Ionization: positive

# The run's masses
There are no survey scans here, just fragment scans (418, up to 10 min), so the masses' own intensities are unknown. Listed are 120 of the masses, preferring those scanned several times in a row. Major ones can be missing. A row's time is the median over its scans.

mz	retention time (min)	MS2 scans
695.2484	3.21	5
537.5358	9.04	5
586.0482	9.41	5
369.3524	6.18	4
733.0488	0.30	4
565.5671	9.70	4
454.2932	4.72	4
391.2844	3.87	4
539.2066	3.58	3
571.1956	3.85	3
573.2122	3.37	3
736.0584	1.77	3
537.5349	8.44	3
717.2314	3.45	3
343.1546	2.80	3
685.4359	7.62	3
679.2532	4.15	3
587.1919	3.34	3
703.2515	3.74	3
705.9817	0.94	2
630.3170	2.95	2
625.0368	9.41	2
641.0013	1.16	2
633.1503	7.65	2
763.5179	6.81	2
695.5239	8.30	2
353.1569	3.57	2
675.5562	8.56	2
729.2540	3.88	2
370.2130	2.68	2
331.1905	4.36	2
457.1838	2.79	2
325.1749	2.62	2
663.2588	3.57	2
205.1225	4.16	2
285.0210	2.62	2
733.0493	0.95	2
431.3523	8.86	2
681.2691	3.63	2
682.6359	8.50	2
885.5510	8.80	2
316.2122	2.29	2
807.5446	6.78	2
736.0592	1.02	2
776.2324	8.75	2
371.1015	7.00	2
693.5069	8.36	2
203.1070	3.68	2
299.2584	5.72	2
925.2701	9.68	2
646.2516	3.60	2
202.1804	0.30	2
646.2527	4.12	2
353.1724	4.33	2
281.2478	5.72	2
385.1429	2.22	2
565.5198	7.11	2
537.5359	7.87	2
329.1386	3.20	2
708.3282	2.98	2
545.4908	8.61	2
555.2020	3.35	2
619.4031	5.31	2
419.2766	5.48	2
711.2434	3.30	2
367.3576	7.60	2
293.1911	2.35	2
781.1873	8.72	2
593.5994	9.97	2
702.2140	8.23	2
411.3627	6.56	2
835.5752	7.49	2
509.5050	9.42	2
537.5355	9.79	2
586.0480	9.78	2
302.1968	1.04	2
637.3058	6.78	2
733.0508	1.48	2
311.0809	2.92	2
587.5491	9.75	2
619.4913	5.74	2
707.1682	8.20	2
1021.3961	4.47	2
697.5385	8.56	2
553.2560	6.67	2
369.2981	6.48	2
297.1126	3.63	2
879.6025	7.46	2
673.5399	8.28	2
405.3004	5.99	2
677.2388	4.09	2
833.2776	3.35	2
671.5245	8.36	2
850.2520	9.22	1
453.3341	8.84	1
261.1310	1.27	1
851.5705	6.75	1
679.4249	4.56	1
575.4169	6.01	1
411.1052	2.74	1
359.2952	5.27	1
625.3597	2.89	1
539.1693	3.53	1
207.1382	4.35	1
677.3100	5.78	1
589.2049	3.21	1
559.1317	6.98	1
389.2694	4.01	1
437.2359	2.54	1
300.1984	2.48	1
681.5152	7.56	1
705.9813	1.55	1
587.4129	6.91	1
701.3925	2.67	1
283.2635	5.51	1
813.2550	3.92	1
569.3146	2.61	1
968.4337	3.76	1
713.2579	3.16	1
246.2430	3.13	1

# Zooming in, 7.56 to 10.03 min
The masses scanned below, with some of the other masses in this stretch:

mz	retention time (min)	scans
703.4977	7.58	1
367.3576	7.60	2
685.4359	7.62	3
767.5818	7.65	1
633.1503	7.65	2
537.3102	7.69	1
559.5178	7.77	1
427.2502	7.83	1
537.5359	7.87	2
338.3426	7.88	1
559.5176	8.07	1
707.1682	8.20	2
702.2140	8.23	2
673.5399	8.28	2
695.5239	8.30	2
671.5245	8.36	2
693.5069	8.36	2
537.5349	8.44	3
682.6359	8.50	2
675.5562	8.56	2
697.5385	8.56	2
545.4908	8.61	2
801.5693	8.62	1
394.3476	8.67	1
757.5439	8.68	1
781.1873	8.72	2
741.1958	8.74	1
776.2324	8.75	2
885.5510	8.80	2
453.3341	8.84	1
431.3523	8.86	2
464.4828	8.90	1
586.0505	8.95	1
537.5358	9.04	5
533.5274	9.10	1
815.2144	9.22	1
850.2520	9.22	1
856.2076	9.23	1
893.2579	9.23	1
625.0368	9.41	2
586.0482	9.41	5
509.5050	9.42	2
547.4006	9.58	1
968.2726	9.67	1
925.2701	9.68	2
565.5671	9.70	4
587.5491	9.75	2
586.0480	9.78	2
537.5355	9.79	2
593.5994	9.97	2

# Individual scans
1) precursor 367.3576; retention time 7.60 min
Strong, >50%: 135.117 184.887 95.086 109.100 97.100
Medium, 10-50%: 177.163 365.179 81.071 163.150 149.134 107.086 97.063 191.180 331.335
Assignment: A weak lead: FA 24:1, C24H46O2, [M+H]+.

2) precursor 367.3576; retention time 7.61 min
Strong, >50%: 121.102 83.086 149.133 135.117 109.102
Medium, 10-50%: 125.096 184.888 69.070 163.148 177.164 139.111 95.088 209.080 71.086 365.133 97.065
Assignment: A weak lead: FA 24:1, C24H46O2, [M+H]+.
Annotated peaks: 69.070 C5H9+; 71.086 C5H11+; 83.086 C6H11+; 97.065 C6H9O+; 121.102 C9H13+; 125.096 C8H13O+; 135.117 C10H15+; 149.133 C11H17+; 163.148 C12H19+; 177.164 C13H21+

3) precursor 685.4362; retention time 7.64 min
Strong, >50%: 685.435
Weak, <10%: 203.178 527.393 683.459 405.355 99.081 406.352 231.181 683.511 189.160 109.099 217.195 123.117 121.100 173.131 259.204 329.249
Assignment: Composition C42H63NaO4P+; not identified further. Another ion of the same compound would help confirm this.

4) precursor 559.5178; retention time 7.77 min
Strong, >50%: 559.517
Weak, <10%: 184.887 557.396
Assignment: Composition C34H68N2NaO2+; not identified further. Another ion of the same compound would help confirm this.

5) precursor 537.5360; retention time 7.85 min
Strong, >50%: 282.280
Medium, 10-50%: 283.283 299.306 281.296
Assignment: Tentatively N-[2-(hexadecanoylamino)ethyl]hexadecanamide, CCCCCCCCCCCCCCCC(=O)NCCNC(=O)CCCCCCCCCCCCCCC or a related isomer (C34H68N2O2, [M+H]+).
Annotated peaks: 281.296 C18H37N2+; 282.280 C18H36NO+; 299.306 C18H39N2O+

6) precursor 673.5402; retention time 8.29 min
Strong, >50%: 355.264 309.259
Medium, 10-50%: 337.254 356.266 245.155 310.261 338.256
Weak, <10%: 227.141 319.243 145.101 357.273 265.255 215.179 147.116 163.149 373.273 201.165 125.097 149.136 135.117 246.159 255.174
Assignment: Likely formula C42H72O6 ([M+H]+, ion C42H73O6+).
Annotated peaks: 125.097 C8H13O+; 135.117 C10H15+; 145.101 C11H13+; 147.116 C11H15+; 163.149 C12H19+; 201.165 C15H21+; 215.179 C16H23+; 245.155 C16H21O2+; 255.174 C18H23O+; 309.259 C23H33+; 319.243 C24H31+; 337.254 C24H33O+; 355.264 C24H35O2+; 373.273 C24H37O3+
Ranked candidates for C42H72O6 [M+H]+: CCCCCCC(O)CCCCCCCCCCC(=O)OC1CCC2(C)C(CCC3C2CC(=O)C2(C)C(C(C)CCC(=O)O)CCC32)C1 (in silico), p=0.09; CCCCCCCCC=CCCCCCCCC(=O)OC1CCC2(C)C(C1)CC(O)C1C2CC(O)C2(C)C(C(C)CCC(=O)O)CCC12, p=0.07; something else, p=0.84

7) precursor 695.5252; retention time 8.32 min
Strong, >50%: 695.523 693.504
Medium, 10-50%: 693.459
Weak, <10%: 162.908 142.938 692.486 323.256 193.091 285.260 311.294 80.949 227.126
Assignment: Elutes with scan 6, and together they fit one molecule, C42H72O6, as [M+H]+ there and [M+Na]+ here. That would make the ion C42H72NaO6+.

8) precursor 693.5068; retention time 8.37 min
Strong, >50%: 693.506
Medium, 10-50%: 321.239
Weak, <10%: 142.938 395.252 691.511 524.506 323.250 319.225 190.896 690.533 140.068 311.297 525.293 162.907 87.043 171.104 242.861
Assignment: Composition C42H70NaO6+; not identified further. Another ion of the same compound would help confirm this.

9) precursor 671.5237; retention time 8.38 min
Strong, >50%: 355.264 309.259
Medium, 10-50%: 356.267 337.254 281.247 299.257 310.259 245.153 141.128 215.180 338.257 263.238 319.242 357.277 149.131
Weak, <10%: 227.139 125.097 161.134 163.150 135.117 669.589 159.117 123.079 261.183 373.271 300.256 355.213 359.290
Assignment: Likely formula C42H70O6 ([M+H]+, ion C42H71O6+).
Annotated peaks: 125.097 C8H13O+; 135.117 C10H15+; 141.128 C9H17O+; 159.117 C12H15+; 215.180 C16H23+; 245.153 C16H21O2+; 263.238 C18H31O+; 309.259 C23H33+; 319.242 C24H31+; 337.254 C24H33O+; 355.264 C24H35O2+

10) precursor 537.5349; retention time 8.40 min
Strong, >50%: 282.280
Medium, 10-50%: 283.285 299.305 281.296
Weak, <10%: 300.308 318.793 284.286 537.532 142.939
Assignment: Tentatively N-[2-(hexadecanoylamino)ethyl]hexadecanamide, CCCCCCCCCCCCCCCC(=O)NCCNC(=O)CCCCCCCCCCCCCCC or a related isomer (C34H68N2O2, [M+H]+).
Annotated peaks: 281.296 C18H37N2+; 282.280 C18H36NO+; 537.532 C34H69N2O2+ precursor

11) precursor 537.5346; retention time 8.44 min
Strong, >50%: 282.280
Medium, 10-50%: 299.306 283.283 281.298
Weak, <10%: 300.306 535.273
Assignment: Tentatively N-[2-(hexadecanoylamino)ethyl]hexadecanamide, CCCCCCCCCCCCCCCC(=O)NCCNC(=O)CCCCCCCCCCCCCCC or a related isomer (C34H68N2O2, [M+H]+). This scan alone may not settle the call.
Annotated peaks: 282.280 C18H36NO+; 299.306 C18H39N2O+

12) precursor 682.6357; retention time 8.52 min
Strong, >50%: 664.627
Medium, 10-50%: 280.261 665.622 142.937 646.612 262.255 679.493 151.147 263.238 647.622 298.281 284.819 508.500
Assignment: Composition C42H84NO5+; not identified further. This scan alone may not settle the call.

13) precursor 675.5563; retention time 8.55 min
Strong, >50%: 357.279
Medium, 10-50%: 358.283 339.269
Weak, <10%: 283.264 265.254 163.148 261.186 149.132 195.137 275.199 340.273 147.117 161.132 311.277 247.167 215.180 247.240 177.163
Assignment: Composition C42H75O6+; not identified further.
Annotated peaks: 147.117 C11H15+; 149.132 C11H17+; 161.132 C12H17+; 163.148 C12H19+; 177.163 C13H21+; 215.180 C16H23+; 283.264 C18H35O2+; 339.269 C24H35O+; 357.279 C24H37O2+

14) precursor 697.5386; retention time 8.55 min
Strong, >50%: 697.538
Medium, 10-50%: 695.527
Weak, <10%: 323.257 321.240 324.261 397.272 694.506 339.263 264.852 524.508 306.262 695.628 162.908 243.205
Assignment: Tentative composition C44H73O6+. This scan alone may not settle the call.

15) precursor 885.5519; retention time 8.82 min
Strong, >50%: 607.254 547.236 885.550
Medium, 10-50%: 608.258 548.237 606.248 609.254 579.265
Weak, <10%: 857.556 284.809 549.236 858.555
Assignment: Likely formula C55H72N4O6 ([M+H]+, ion C55H73N4O6+). Class: Tetrapyrroles and derivatives.
Annotated peaks: 606.248 C35H34N4O6+•; 607.254 C35H35N4O6+; 857.556 C54H73N4O5+ (loss of CO); 885.550 C55H73N4O6+ precursor

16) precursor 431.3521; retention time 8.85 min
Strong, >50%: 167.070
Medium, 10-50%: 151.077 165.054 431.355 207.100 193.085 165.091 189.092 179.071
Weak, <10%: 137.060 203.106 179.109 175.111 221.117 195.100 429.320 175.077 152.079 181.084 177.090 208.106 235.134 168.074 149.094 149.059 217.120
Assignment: Likely formula C28H46O3 ([M+H]+, ion C28H47O3+). This scan alone may not settle the call.
Annotated peaks: 137.060 C8H9O2+; 149.059 C9H9O2+; 165.054 C9H9O3+; 165.091 C10H13O2+; 167.070 C9H11O3+; 179.071 C10H11O3+; 193.085 C11H13O3+; 221.117 C13H17O3+; 235.134 C14H19O3+ (loss of C14H28); 431.355 C28H47O3+ precursor
Ranked candidates for C28H46O3 [M+H]+: CC(=CCC1=C(O)C(C)=C(C)C(=O)C1=O)CCCC(C)CCCC(C)CCCC(C)C, p=0.23; CC1=C(C)C2=C(CCC(C)(CCCC(C)CCCC(C)CCCC(C)C)O2)C(=O)C1=O, p=0.17; 2-hexadecyl-2,7,8-trimethyl-3,4-dihydrochromene-5,6-dione, CCCCCCCCCCCCCCCCC1(C)CCC2=C(O1)C(C)=C(C)C(=O)C2=O, p=0.03; something else, p=0.57

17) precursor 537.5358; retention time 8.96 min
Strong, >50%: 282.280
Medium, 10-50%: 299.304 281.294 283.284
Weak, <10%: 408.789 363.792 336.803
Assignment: Tentatively N-[2-(hexadecanoylamino)ethyl]hexadecanamide, CCCCCCCCCCCCCCCC(=O)NCCNC(=O)CCCCCCCCCCCCCCC or a related isomer (C34H68N2O2, [M+H]+).
Annotated peaks: 282.280 C18H36NO+

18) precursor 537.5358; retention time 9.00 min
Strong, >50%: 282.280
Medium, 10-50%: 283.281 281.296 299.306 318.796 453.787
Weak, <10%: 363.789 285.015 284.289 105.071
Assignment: Tentatively N-[2-(hexadecanoylamino)ethyl]hexadecanamide, CCCCCCCCCCCCCCCC(=O)NCCNC(=O)CCCCCCCCCCCCCCC or a related isomer (C34H68N2O2, [M+H]+).
Annotated peaks: 105.071 C8H9+; 281.296 C18H37N2+; 282.280 C18H36NO+; 299.306 C18H39N2O+

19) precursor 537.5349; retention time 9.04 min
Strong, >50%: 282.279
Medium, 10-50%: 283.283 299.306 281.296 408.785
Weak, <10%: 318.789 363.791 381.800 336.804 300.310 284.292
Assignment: Tentatively N-[2-(hexadecanoylamino)ethyl]hexadecanamide, CCCCCCCCCCCCCCCC(=O)NCCNC(=O)CCCCCCCCCCCCCCC or a related isomer (C34H68N2O2, [M+H]+).
Annotated peaks: 281.296 C18H37N2+; 282.279 C18H36NO+; 299.306 C18H39N2O+

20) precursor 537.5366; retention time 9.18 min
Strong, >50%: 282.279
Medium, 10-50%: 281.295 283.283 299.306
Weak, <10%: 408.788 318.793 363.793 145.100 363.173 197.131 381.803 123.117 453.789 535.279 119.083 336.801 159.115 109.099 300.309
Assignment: Tentative composition C34H69N2O2+.
Annotated peaks: 123.117 C9H15+; 281.295 C18H37N2+; 282.279 C18H36NO+; 299.306 C18H39N2O+
Ranked candidates for C34H68N2O2 [M+H]+: N-[2-(hexadecanoylamino)ethyl]hexadecanamide, CCCCCCCCCCCCCCCC(=O)NCCNC(=O)CCCCCCCCCCCCCCC, p=0.23; 2-hexyl-N-[2-(2-hexyldecanoylamino)ethyl]decanamide, CCCCCCCCC(CCCCCC)C(=O)NCCNC(=O)C(CCCCCC)CCCCCCCC, p=0.03; something else, p=0.74

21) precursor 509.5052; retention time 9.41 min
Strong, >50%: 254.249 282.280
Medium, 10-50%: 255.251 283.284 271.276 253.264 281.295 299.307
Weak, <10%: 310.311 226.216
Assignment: Tentatively N-[2-(tetradecanoylamino)ethyl]hexadecanamide, CCCCCCCCCCCCCCCC(=O)NCCNC(=O)CCCCCCCCCCCCC or a related isomer (C32H64N2O2, [M+H]+).
Annotated peaks: 226.216 C14H28NO+; 253.264 C16H33N2+; 254.249 C16H32NO+; 281.295 C18H37N2+; 282.280 C18H36NO+; 299.307 C18H39N2O+; 310.311 C20H40NO+ (loss of C12H25NO)

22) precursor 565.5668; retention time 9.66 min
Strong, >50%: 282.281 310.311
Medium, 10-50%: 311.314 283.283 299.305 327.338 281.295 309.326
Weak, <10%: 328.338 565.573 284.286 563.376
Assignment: Composition C36H73N2O2+; not identified further.
Annotated peaks: 281.295 C18H37N2+; 299.305 C18H39N2O+; 309.326 C20H41N2+; 310.311 C20H40NO+; 327.338 C20H43N2O+; 565.573 C36H73N2O2+ precursor

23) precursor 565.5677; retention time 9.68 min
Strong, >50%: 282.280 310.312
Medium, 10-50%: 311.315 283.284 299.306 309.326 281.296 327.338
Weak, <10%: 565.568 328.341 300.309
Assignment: Likely N-[2-(hexadecanoylamino)ethyl]octadecanamide, CCCCCCCCCCCCCCCCCC(=O)NCCNC(=O)CCCCCCCCCCCCCCC or a close isomer (C36H72N2O2, [M+H]+). Class: Fatty Acyls.
Annotated peaks: 281.296 C18H37N2+; 282.280 C18H36NO+; 299.306 C18H39N2O+; 309.326 C20H41N2+; 310.312 C20H40NO+; 327.338 C20H43N2O+; 565.568 C36H73N2O2+ precursor

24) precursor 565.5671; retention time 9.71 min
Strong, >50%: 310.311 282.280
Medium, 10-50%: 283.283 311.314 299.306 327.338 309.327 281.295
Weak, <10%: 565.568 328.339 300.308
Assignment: Likely N-[2-(hexadecanoylamino)ethyl]octadecanamide, CCCCCCCCCCCCCCCCCC(=O)NCCNC(=O)CCCCCCCCCCCCCCC or a close isomer (C36H72N2O2, [M+H]+).
Annotated peaks: 281.295 C18H37N2+; 282.280 C18H36NO+; 299.306 C18H39N2O+; 309.327 C20H41N2+; 310.311 C20H40NO+; 327.338 C20H43N2O+; 565.568 C36H73N2O2+ precursor

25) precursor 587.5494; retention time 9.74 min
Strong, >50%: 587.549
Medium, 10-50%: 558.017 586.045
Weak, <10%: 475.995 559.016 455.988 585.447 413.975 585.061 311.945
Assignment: Comes out with scan 23, and together they fit one molecule, C36H72N2O2, as [M+H]+ there and [M+Na]+ here. So this ion is probably C36H72N2NaO2+.

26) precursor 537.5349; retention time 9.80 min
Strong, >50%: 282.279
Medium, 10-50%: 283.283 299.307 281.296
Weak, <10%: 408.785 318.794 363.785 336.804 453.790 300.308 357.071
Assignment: Tentatively N-[2-(hexadecanoylamino)ethyl]hexadecanamide, CCCCCCCCCCCCCCCC(=O)NCCNC(=O)CCCCCCCCCCCCCCC or a related isomer (C34H68N2O2, [M+H]+). Class: Fatty Acyls.
Annotated peaks: 281.296 C18H37N2+; 282.279 C18H36NO+; 299.307 C18H39N2O+

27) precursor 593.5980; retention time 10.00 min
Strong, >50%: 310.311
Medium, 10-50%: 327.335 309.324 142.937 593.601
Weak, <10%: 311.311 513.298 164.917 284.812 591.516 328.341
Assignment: Tentative composition C38H77N2O2+. The call may need more than this one scan.
Annotated peaks: 310.311 C20H40NO+; 593.601 C38H77N2O2+ precursor
Ranked candidates for C38H76N2O2 [M+H]+: CCCCCCCCCCCCCCCCCC(=O)NCCNC(=O)CCCCCCCCCCCCCCCCC, p=0.52; N-(2-aminoethyl)-N-octadecanoyloctadecanamide, CCCCCCCCCCCCCCCCCC(=O)N(CCN)C(=O)CCCCCCCCCCCCCCCCC, p=0.03; something else, p=0.45

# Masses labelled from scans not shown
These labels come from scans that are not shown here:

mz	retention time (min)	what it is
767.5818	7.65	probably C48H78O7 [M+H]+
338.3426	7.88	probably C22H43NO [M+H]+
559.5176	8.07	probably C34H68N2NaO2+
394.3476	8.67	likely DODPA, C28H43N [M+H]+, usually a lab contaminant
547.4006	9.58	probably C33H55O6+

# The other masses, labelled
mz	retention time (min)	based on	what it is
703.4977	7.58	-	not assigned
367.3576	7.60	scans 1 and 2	tentatively FA 24:1, C24H46O2 [M+H]+
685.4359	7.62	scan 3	probably C42H63NaO4P+
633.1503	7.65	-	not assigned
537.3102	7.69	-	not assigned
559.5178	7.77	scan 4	probably C34H68N2NaO2+
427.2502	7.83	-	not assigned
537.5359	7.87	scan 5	tentatively N-[2-(hexadecanoylamino)ethyl]hexadecanamide or an isomer, C34H68N2O2 [M+H]+, usually a lab contaminant
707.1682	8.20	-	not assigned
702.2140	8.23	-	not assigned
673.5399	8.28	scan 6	probably C42H72O6 [M+H]+
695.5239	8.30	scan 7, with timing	probably [M+Na]+ of the molecule that gives 673.5399 (C42H72O6)
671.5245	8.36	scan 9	probably C42H70O6 [M+H]+
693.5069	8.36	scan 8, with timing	probably [M+Na]+ of the molecule that gives 671.5245 (C42H70O6)
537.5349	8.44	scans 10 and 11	tentatively N-[2-(hexadecanoylamino)ethyl]hexadecanamide or an isomer, C34H68N2O2 [M+H]+, usually a lab contaminant
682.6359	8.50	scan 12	probably C42H84NO5+
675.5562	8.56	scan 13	C42H75O6+
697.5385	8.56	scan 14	tentatively C44H73O6+
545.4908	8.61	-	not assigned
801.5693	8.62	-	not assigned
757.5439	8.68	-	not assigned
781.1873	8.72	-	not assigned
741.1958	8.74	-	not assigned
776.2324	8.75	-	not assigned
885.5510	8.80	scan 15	probably C55H72N4O6 [M+H]+
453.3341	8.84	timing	probably [M+Na]+ of the molecule that gives 431.3523 (C28H46O3)
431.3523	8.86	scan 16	probably C28H46O3 [M+H]+
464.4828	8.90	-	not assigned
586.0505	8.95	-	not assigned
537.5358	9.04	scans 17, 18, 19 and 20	tentatively N-[2-(hexadecanoylamino)ethyl]hexadecanamide or an isomer, C34H68N2O2 [M+H]+, usually a lab contaminant
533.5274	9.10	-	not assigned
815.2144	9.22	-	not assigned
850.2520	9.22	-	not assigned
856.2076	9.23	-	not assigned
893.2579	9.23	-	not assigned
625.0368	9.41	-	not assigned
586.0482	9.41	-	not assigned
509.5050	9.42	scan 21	tentatively N-[2-(tetradecanoylamino)ethyl]hexadecanamide or an isomer, C32H64N2O2 [M+H]+, usually a lab contaminant
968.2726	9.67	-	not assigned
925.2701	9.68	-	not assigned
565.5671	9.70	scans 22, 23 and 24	likely N-[2-(hexadecanoylamino)ethyl]octadecanamide or an isomer, C36H72N2O2 [M+H]+, usually a lab contaminant
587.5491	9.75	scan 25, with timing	probably [M+Na]+ of the molecule that gives 565.5671 (likely N-[2-(hexadecanoylamino)ethyl]octadecanamide or an isomer), usually a lab contaminant
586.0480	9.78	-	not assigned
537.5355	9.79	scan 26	tentatively N-[2-(hexadecanoylamino)ethyl]hexadecanamide or an isomer, C34H68N2O2 [M+H]+, usually a lab contaminant
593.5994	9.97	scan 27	tentatively C38H77N2O2+

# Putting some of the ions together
- At 8.28 min, 2 masses probably come from one molecule, C42H72O6: 673.5399 [M+H]+ and 695.5239 [M+Na]+.
- At 8.36 min, 2 masses probably come from one molecule, C42H70O6: 671.5245 [M+H]+ and 693.5069 [M+Na]+.
- At 8.86 min, 2 masses probably come from one molecule, C28H46O3: 431.3523 [M+H]+ and 453.3341 [M+Na]+.
- At 9.70 min, 2 masses probably come from one molecule, likely N-[2-(hexadecanoylamino)ethyl]octadecanamide or an isomer (C36H72N2O2), usually a lab contaminant: 565.5671 [M+H]+ and 587.5491 [M+Na]+.